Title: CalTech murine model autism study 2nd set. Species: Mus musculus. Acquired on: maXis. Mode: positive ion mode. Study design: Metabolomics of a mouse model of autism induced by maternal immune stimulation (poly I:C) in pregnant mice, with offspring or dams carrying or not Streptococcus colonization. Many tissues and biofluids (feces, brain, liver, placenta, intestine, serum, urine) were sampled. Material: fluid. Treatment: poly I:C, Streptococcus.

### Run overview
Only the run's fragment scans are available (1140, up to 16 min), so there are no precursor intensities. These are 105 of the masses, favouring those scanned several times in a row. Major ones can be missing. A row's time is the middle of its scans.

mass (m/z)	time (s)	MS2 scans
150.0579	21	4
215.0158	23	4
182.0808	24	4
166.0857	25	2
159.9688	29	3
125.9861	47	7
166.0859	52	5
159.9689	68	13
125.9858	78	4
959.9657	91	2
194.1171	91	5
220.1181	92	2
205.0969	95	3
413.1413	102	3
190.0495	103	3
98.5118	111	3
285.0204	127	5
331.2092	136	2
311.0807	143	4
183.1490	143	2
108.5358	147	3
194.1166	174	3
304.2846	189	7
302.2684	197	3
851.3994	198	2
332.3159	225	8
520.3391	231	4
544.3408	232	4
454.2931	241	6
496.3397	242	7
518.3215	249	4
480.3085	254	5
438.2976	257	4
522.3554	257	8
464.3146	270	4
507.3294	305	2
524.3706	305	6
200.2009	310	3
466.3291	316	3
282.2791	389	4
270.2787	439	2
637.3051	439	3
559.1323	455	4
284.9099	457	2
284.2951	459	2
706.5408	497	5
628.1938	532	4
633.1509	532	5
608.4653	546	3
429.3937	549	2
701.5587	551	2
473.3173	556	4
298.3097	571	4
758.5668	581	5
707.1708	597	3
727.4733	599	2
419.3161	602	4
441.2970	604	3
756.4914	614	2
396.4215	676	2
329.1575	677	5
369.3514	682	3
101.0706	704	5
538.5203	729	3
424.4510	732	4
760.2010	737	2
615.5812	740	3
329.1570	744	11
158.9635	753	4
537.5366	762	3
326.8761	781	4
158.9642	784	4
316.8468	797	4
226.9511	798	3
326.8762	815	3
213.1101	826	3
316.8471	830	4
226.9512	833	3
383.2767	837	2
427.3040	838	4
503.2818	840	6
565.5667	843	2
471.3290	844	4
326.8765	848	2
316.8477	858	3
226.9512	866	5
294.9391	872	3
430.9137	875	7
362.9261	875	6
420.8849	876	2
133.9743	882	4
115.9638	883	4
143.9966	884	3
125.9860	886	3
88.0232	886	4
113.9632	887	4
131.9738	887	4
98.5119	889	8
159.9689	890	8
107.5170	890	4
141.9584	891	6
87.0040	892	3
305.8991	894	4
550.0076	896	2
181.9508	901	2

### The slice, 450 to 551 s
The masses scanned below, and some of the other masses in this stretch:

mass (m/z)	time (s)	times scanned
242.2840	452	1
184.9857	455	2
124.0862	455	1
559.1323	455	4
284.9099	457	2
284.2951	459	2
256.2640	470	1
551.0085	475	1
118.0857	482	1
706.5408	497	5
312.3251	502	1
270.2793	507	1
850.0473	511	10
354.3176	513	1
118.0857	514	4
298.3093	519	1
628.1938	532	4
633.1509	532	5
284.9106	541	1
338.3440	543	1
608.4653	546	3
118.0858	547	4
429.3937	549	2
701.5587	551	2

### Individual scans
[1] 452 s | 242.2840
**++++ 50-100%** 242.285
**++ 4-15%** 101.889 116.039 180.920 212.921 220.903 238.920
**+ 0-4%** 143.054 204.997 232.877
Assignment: Tentative composition C16H36N+.

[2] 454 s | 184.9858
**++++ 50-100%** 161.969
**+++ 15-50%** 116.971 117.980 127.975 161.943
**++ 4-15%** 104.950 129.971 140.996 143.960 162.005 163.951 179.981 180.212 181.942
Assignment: Likely inorganic or metal-containing ion.

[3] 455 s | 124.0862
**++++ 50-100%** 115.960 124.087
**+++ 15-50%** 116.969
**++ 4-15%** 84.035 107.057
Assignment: Tentative composition C6H10N3+. A better scan would help confirm this.

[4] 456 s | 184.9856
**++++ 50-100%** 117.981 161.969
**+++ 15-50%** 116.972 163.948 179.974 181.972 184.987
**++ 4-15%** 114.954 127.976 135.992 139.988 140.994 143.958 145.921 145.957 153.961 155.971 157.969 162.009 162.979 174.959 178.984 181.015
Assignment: Likely inorganic or metal-containing ion.

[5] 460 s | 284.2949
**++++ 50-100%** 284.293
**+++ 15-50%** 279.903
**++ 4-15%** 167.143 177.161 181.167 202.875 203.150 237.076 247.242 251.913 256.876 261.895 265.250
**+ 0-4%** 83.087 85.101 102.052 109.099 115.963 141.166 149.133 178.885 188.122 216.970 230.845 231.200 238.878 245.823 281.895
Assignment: Tentative composition C18H38NO+.

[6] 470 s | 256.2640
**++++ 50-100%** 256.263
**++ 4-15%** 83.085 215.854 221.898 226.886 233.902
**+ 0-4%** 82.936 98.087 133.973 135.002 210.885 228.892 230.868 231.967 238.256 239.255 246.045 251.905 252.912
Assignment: Tentative composition C16H34NO+.

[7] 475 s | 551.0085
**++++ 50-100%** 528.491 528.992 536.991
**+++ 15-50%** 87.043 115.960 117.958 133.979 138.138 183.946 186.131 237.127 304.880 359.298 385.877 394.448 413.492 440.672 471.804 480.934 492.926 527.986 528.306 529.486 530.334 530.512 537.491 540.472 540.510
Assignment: No confident formula. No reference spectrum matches.

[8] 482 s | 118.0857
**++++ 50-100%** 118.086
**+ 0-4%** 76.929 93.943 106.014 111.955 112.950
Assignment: Tentative composition C5H12NO2+.

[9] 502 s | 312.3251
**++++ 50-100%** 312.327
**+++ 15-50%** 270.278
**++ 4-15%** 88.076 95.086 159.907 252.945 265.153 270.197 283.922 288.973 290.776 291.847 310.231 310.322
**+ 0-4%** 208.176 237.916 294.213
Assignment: Tentative composition C20H42NO+. A better scan would help confirm this.

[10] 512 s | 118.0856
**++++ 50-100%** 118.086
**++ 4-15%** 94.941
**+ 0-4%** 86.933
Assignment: Tentative composition C5H12NO2+. A better scan would help confirm this.

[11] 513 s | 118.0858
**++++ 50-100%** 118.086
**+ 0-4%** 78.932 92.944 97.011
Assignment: Tentative composition C5H12NO2+.

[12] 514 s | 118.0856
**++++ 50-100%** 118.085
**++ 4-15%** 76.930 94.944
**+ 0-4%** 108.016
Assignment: Tentative composition C5H12NO2+. A better scan would help confirm this.

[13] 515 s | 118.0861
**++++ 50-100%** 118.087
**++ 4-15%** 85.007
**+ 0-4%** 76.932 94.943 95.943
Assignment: The ion is C5H12NO2+.

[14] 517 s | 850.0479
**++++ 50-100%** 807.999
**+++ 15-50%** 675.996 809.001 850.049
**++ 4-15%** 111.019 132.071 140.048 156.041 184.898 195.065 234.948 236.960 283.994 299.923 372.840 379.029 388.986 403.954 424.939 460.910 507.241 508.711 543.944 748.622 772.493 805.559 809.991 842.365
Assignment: Neutral losses: C3H6 to 807.999. No confident formula. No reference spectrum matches.

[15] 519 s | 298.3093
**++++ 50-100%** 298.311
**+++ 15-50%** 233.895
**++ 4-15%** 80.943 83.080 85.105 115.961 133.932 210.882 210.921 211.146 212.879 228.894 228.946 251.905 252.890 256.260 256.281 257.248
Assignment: Tentative composition C19H40NO+. A better scan would help confirm this.

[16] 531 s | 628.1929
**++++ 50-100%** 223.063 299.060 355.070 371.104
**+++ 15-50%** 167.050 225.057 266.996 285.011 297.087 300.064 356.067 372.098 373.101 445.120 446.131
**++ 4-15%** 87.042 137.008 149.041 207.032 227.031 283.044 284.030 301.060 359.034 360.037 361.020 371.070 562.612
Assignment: Likely siloxane background ion.

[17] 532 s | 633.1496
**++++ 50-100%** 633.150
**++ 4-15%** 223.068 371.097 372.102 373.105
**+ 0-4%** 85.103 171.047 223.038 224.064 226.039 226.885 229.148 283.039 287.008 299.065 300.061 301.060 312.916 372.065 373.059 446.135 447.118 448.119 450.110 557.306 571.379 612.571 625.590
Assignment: No confident formula. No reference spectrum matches.

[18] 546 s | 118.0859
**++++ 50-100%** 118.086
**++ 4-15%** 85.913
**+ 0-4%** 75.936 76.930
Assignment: Tentative composition C5H12NO2+.

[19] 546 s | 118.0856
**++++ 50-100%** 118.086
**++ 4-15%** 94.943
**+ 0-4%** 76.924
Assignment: Tentative composition C5H12NO2+. A better scan would help confirm this.

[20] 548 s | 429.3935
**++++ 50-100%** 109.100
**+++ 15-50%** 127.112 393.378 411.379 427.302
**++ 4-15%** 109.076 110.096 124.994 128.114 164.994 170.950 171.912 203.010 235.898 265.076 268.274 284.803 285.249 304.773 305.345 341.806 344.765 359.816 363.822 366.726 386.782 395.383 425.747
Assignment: Tentative composition C26H53O4+.

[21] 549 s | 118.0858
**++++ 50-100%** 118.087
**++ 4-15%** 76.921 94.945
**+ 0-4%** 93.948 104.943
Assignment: Tentative composition C5H12NO2+.

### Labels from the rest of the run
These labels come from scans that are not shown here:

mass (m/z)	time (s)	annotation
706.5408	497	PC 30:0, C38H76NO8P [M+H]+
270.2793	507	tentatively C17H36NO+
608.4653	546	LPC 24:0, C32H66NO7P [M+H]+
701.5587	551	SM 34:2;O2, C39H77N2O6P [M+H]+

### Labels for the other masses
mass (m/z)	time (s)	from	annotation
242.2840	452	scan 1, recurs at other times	tentatively C16H36N+ (perhaps background, or a peak's tail)
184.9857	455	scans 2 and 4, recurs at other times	probably an inorganic or metal-containing ion (perhaps background, or a peak's tail)
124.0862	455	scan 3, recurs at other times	tentatively C6H10N3+ (perhaps background, or a peak's tail)
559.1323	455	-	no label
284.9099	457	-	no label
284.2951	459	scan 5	tentatively C18H38NO+
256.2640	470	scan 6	tentatively C16H34NO+
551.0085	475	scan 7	no label
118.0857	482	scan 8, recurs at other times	tentatively C5H12NO2+ (perhaps background, or a peak's tail)
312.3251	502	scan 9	tentatively C20H42NO+
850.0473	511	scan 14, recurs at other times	no label (perhaps background, or a peak's tail)
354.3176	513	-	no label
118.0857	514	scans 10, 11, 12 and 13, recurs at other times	tentatively C5H12NO2+ (perhaps background, or a peak's tail)
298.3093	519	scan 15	tentatively C19H40NO+
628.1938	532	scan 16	probably a siloxane background ion
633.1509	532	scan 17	no label
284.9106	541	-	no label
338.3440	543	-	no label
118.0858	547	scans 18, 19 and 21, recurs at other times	tentatively C5H12NO2+ (perhaps background, or a peak's tail)
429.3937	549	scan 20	tentatively C26H53O4+